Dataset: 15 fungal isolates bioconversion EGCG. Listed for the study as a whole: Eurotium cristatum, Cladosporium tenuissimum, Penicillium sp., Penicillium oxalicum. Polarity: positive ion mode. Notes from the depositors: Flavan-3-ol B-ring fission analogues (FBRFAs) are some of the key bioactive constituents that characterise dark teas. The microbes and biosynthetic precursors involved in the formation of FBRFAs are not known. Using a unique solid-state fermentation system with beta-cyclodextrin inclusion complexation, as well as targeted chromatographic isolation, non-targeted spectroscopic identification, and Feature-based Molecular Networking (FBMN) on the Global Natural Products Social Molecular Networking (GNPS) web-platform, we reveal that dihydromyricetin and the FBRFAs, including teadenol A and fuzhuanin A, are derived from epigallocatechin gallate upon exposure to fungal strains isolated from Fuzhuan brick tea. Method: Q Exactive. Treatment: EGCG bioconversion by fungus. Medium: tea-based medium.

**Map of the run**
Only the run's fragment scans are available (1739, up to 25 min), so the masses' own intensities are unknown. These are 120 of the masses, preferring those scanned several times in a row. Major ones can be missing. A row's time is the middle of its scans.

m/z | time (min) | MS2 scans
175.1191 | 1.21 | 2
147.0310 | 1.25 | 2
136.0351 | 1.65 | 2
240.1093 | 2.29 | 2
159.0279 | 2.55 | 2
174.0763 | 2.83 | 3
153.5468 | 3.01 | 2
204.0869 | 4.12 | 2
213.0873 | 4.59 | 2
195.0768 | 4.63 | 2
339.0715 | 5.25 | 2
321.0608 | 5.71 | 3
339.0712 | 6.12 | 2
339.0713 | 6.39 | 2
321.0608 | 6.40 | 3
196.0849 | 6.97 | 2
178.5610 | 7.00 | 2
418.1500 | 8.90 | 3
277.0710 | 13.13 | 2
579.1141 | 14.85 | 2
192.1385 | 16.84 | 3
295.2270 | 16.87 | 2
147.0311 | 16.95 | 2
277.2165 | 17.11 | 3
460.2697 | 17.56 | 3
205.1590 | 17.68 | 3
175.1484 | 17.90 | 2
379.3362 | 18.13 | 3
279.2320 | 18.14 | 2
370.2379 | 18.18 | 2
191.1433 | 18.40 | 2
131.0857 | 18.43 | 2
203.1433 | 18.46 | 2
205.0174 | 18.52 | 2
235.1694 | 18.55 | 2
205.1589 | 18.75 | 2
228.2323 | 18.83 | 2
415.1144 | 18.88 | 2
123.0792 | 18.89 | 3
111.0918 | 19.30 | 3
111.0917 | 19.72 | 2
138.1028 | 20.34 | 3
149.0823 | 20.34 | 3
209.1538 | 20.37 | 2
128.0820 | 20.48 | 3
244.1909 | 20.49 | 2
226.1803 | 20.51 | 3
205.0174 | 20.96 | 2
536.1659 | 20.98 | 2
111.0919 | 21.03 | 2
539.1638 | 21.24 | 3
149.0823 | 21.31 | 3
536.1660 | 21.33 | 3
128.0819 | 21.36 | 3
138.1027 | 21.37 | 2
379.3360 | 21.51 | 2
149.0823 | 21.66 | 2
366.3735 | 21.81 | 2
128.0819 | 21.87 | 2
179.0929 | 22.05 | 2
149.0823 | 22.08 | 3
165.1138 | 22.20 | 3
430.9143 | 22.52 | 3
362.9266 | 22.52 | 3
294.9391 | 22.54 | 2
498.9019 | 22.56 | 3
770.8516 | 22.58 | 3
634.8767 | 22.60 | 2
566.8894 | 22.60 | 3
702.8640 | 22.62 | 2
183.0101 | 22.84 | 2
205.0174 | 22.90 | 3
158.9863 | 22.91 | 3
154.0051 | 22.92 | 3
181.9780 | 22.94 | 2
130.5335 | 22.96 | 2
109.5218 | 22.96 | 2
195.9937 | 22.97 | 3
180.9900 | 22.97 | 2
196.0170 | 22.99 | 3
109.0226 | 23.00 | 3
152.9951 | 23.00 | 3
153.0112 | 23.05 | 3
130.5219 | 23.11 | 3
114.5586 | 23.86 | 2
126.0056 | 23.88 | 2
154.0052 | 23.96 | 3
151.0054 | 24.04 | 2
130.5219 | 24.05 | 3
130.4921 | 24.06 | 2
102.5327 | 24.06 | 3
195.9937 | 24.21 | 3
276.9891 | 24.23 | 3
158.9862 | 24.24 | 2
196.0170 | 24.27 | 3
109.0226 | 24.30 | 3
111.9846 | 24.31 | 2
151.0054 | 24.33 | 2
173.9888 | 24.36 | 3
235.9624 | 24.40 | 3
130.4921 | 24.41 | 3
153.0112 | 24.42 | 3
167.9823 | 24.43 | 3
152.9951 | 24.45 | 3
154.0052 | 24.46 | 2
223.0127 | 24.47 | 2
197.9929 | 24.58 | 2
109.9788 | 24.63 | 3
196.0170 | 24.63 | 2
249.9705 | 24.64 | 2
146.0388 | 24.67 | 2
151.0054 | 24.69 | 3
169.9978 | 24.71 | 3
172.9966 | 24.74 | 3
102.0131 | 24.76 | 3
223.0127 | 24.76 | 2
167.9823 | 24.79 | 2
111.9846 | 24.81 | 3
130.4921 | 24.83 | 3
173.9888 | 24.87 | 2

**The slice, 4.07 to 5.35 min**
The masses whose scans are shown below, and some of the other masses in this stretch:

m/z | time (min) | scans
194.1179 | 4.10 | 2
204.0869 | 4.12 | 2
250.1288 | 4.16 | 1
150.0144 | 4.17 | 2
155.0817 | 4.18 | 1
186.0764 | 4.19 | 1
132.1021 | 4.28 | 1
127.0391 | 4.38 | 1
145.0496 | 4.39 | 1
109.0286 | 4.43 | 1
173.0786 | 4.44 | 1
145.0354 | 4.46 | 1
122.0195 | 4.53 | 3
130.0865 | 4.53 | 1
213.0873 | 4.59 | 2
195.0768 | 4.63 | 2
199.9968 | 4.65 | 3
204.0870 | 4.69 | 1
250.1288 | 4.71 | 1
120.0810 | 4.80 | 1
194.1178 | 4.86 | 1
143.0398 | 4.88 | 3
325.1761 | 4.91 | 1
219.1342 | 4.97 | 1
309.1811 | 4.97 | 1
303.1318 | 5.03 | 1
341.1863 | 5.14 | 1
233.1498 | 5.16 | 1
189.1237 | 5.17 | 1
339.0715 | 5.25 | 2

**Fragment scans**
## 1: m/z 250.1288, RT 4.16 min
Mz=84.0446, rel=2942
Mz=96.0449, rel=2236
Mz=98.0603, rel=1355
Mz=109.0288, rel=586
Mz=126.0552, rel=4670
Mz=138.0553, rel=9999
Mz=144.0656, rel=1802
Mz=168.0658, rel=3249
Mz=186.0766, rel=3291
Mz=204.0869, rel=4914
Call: Precursor loses C2H6O to 204.0869. Fragments: 204.0869 C8H14NO5+, 138.0553 C7H8NO2+. Tentatively CCOC1OC(CO)C(O)C(O)C1NC(C)=O (C10H19NO6, [M+H]+). Estimated probability 0.59. Likely class: Organooxygen compounds.
Candidates for C10H19NO6 [M+H]+, with the chance of each: CCOC1OC(CO)C(O)C(O)C1NC(C)=O 0.59; none of these 0.41

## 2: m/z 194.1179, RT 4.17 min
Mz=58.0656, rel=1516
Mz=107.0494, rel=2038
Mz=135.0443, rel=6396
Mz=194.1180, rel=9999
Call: Precursor loses C3H9N to 135.0443. Peaks explained: 135.0443 C8H7O2+, 107.0494 C7H7O+. [M]+ of C11H16NO2; a weak lead is (4-carboxyphenyl)methyl-trimethylazanium, C[N+](C)(C)Cc1ccc(C(=O)O)cc1 or something close to it. Estimated probability 0.52.
Candidates for C11H16NO2 [M]+, with the chance of each: (4-carboxyphenyl)methyl-trimethylazanium, C[N+](C)(C)Cc1ccc(C(=O)O)cc1 0.35; (3-carboxyphenyl)methyl-trimethylazanium, C[N+](C)(C)Cc1cccc(C(=O)O)c1 0.06; none of these 0.59

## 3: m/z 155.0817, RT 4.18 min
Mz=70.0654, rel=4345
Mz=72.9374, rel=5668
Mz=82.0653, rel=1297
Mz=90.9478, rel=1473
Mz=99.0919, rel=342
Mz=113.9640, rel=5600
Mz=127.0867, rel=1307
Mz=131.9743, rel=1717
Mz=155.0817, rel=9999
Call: Precursor loses CO to 127.0867. Fragment formulas: 127.0867 C6H11N2O+, 99.0919 C5H11N2+, 82.0653 C5H8N+, 70.0654 C4H8N+. Composition C7H11N2O2+; not identified further.

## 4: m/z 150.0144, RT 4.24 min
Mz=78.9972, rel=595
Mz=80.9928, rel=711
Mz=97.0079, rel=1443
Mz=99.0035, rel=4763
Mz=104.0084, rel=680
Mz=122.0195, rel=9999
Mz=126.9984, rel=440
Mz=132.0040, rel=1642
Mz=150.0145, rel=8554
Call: Precursor loses H2O to 132.0040, CO to 122.0195.

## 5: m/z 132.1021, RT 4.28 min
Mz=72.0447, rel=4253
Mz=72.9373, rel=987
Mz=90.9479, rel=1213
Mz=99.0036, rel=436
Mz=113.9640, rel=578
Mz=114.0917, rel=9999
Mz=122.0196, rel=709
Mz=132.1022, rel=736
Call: Precursor loses H2O to 114.0917. [M+H]+ of C6H13NO2; a weak lead is 4-hydroxy-N,N-dimethylbutanamide, CN(C)C(=O)CCCO or something close to it. Estimated probability 0.55.

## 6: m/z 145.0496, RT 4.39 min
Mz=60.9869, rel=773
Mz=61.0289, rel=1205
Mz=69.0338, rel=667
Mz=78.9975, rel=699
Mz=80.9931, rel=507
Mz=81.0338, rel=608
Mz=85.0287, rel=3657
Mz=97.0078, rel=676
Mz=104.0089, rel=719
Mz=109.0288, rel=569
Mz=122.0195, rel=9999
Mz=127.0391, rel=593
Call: Precursor loses C2H4O2 to 85.0287. Assigned ions: 85.0287 C4H5O2+, 61.0289 C2H5O2+. Composition C6H9O4+; not identified further. Some main peaks are unassigned, so the spectrum may be mixed.

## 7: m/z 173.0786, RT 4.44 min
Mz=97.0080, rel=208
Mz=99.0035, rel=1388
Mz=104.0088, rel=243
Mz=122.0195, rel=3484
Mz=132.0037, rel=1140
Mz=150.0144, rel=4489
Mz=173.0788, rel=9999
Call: Tentative composition C6H14NaO4+. This spectrum alone may not be enough to confirm it. Some main peaks are unassigned, so the spectrum may be mixed.

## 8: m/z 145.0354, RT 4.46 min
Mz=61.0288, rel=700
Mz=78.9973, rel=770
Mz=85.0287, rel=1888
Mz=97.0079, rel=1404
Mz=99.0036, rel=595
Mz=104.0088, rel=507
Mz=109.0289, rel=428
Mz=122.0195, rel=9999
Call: Fragments with one fitting formula: 85.0287 C4H5O2+.

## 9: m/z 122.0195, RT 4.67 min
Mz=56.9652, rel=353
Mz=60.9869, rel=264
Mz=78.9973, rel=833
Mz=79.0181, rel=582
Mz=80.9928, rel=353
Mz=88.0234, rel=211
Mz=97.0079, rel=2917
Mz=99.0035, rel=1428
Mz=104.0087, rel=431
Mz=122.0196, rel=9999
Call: Precursor loses H2O to 104.0087.

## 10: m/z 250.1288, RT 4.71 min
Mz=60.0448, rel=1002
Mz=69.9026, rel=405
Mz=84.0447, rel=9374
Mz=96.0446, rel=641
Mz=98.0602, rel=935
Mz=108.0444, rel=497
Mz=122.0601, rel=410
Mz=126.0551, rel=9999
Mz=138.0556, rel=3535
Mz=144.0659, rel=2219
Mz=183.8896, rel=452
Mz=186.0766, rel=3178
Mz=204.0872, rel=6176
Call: Precursor loses C2H6O to 204.0872. Assigned ions: 204.0872 C8H14NO5+, 186.0766 C8H12NO4+, 144.0659 C6H10NO3+, 138.0556 C7H8NO2+, 126.0551 C6H8NO2+, 84.0447 C4H6NO+. Likely CCOC1OC(CO)C(O)C(O)C1NC(C)=O (C10H19NO6, [M+H]+). Estimated probability 0.70. Likely class: Organooxygen compounds.
Candidates for C10H19NO6 [M+H]+, with the chance of each: CCOC1OC(CO)C(O)C(O)C1NC(C)=O 0.70; none of these 0.30

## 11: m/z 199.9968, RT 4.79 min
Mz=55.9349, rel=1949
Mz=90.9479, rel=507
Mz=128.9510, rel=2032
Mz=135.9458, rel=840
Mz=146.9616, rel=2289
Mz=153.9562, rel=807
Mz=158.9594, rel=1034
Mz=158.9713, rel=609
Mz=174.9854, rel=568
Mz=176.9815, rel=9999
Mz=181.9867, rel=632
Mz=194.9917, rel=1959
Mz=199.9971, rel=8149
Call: Reads as inorganic or metal-containing ion. Estimated probability 0.80.

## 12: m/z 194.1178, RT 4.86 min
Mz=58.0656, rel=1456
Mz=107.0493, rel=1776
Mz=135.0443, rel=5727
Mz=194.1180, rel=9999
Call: Precursor loses C3H9N to 135.0443. Fragment formulas: 135.0443 C8H7O2+, 107.0493 C7H7O+, 58.0656 C3H8N+. [M]+ of C11H16NO2; a weak lead is (4-carboxyphenyl)methyl-trimethylazanium, C[N+](C)(C)Cc1ccc(C(=O)O)cc1 or something close to it. Estimated probability 0.52.
Candidates for C11H16NO2 [M]+, with the chance of each: (4-carboxyphenyl)methyl-trimethylazanium, C[N+](C)(C)Cc1ccc(C(=O)O)cc1 0.35; (3-carboxyphenyl)methyl-trimethylazanium, C[N+](C)(C)Cc1cccc(C(=O)O)c1 0.06; none of these 0.59

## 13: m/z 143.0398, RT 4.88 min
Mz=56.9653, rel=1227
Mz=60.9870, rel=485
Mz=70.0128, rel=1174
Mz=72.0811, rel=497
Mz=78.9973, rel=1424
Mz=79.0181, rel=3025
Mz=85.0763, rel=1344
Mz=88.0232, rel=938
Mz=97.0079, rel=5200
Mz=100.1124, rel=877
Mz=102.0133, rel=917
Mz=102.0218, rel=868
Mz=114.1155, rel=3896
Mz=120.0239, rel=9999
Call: Unknown.

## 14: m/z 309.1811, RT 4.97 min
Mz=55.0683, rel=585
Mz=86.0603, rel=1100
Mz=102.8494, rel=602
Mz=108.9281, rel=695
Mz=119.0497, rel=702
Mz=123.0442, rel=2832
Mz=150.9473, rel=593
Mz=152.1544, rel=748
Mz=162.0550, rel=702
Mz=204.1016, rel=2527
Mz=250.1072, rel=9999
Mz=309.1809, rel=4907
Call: Assigned ions: 250.1072 C13H16NO4+, 204.1016 C12H14NO2+, 162.0550 C9H8NO2+, 123.0442 C7H7O2+, 119.0497 C8H7O+, 86.0603 C4H8NO+. C16H25N2O4+; most likely C16H25N2O4 as [M]+. No structure assigned. Estimated probability 0.91. Likely class: Carboxylic acids and derivatives.
Candidates for C16H25N2O4 [M]+, with the chance of each: C[N+](C)(C)CCCC(=O)NC(Cc1ccc(O)cc1)C(=O)O (in silico) 0.23; none of these 0.77

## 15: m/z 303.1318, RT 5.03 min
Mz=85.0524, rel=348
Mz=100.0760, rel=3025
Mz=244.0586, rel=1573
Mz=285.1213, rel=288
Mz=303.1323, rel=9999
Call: Precursor loses C3H9N to 244.0586. Fragments with one fitting formula: 100.0760 C5H10NO+. Candidate ion formulas, none certain: C14H20N2NaO4+ 0.28.

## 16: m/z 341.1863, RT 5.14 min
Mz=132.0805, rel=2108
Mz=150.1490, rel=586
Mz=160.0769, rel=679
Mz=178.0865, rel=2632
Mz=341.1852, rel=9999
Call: Fragments: 178.0865 C10H12NO2+, 160.0769 C10H10NO+, 132.0805 C9H10N+. C20H25N2O3+; most likely C20H24N2O3 as [M+H]+. No structure assigned. Estimated probability 0.88.

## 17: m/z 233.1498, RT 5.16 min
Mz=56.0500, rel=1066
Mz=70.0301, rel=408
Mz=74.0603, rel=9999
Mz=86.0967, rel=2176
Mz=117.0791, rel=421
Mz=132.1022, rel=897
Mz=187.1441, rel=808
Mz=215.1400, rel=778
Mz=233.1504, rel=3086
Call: Fragments: 86.0967 C5H12N+, 74.0603 C3H8NO+, 56.0500 C3H6N+. C10H21N2O4+; most likely C10H20N2O4 as [M+H]+. No structure assigned. Estimated probability 0.99. Likely class: Carboxylic acids and derivatives.

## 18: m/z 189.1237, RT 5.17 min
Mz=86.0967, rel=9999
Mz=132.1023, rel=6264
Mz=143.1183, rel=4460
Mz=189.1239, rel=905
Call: Assigned product ions: 143.1183 C7H15N2O+, 132.1023 C6H14NO2+, 86.0967 C5H12N+. C8H17N2O3+; most likely C8H16N2O3 as [M+H]+. No structure assigned. Estimated probability 0.98. Likely class: Carboxylic acids and derivatives.
Candidates for C8H16N2O3 [M+H]+, with the chance of each: Gly-Ile, CCC(C)C(NC(=O)CN)C(=O)O 0.16; Gly-Leu, CC(C)CC(NC(=O)CN)C(=O)O 0.12; none of these 0.72

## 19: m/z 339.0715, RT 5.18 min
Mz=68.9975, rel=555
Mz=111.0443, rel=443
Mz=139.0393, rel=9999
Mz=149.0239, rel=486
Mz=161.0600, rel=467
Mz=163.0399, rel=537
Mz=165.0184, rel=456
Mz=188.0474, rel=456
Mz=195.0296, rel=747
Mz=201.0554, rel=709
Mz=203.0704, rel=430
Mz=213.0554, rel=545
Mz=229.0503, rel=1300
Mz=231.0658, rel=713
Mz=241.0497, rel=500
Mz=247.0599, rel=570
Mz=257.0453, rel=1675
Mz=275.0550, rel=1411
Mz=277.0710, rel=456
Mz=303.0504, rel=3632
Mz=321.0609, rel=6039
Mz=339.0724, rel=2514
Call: Peaks explained: 321.0609 C15H13O8+, 139.0393 C7H7O3+. C15H15O9+; most likely C15H14O9 as [M+H]+. No structure assigned. Estimated probability 0.94.

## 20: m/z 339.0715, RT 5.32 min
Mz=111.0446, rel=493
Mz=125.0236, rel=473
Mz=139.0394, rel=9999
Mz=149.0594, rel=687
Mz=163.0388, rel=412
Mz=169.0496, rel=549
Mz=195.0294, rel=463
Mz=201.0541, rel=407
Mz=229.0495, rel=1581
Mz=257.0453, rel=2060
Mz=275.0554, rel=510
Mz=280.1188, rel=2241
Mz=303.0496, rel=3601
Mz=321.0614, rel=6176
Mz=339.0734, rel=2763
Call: Assigned ions: 321.0614 C15H13O8+, 257.0453 C14H9O5+, 139.0394 C7H7O3+. C15H15O9+; most likely C15H14O9 as [M+H]+. No structure assigned. Estimated probability 0.94.

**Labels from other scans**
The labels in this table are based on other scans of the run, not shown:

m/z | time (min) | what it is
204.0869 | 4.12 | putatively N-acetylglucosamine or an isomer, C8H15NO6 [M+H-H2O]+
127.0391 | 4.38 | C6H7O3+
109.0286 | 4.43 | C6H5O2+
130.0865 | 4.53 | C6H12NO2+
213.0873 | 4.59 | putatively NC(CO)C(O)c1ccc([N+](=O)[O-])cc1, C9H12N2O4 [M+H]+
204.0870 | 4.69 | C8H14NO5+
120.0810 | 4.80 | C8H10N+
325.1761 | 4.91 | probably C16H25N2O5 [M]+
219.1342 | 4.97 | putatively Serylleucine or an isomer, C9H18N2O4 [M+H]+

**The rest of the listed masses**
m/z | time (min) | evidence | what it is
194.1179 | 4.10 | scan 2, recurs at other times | tentatively (4-carboxyphenyl)methyl-trimethylazanium or an isomer, C11H16NO2 [M]+, usually a lab contaminant (perhaps background, or a peak's tail)
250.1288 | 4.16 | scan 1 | tentatively CCOC1OC(CO)C(O)C(O)C1NC(C)=O, C10H19NO6 [M+H]+
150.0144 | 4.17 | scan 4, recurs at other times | unlabelled (perhaps background, or a peak's tail)
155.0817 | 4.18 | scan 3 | probably C7H11N2O2+
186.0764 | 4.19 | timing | probably [M+H-2H2O]+ of the molecule that gives 204.0869 (putatively N-acetylglucosamine or an isomer)
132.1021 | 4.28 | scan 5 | tentatively 4-hydroxy-N,N-dimethylbutanamide or an isomer, C6H13NO2 [M+H]+
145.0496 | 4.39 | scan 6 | probably C6H9O4+ (the spectrum may be mixed)
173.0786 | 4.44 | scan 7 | tentatively C6H14NaO4+ (the spectrum may be mixed)
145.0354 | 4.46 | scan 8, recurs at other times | unlabelled (perhaps background, or a peak's tail)
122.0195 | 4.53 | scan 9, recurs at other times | unlabelled (perhaps background, or a peak's tail)
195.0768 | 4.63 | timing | probably [M+H-H2O]+ of the molecule that gives 213.0873 (putatively NC(CO)C(O)c1ccc([N+](=O)[O-])cc1)
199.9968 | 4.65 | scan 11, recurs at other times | probably an inorganic or metal-containing ion (perhaps background, or a peak's tail)
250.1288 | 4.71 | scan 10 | likely CCOC1OC(CO)C(O)C(O)C1NC(C)=O, C10H19NO6 [M+H]+
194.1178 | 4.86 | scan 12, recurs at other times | tentatively (4-carboxyphenyl)methyl-trimethylazanium or an isomer, C11H16NO2 [M]+, usually a lab contaminant (perhaps background, or a peak's tail)
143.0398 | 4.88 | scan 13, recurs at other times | unlabelled (perhaps background, or a peak's tail)
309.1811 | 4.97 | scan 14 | probably C16H25N2O4 [M]+
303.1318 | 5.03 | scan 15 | unlabelled
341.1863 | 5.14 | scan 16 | probably C20H24N2O3 [M+H]+
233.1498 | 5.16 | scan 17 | probably C10H20N2O4 [M+H]+
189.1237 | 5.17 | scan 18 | probably C8H16N2O3 [M+H]+
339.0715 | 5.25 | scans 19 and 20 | probably C15H14O9 [M+H]+

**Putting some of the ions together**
- At 4.12 min, 2 masses probably come from one molecule, putatively N-acetylglucosamine or an isomer (C8H15NO6): 204.0869 [M+H-H2O]+ and 186.0764 [M+H-2H2O]+.
- At 4.59 min, 2 masses probably come from one molecule, putatively NC(CO)C(O)c1ccc([N+](=O)[O-])cc1 (C9H12N2O4): 213.0873 [M+H]+ and 195.0768 [M+H-H2O]+.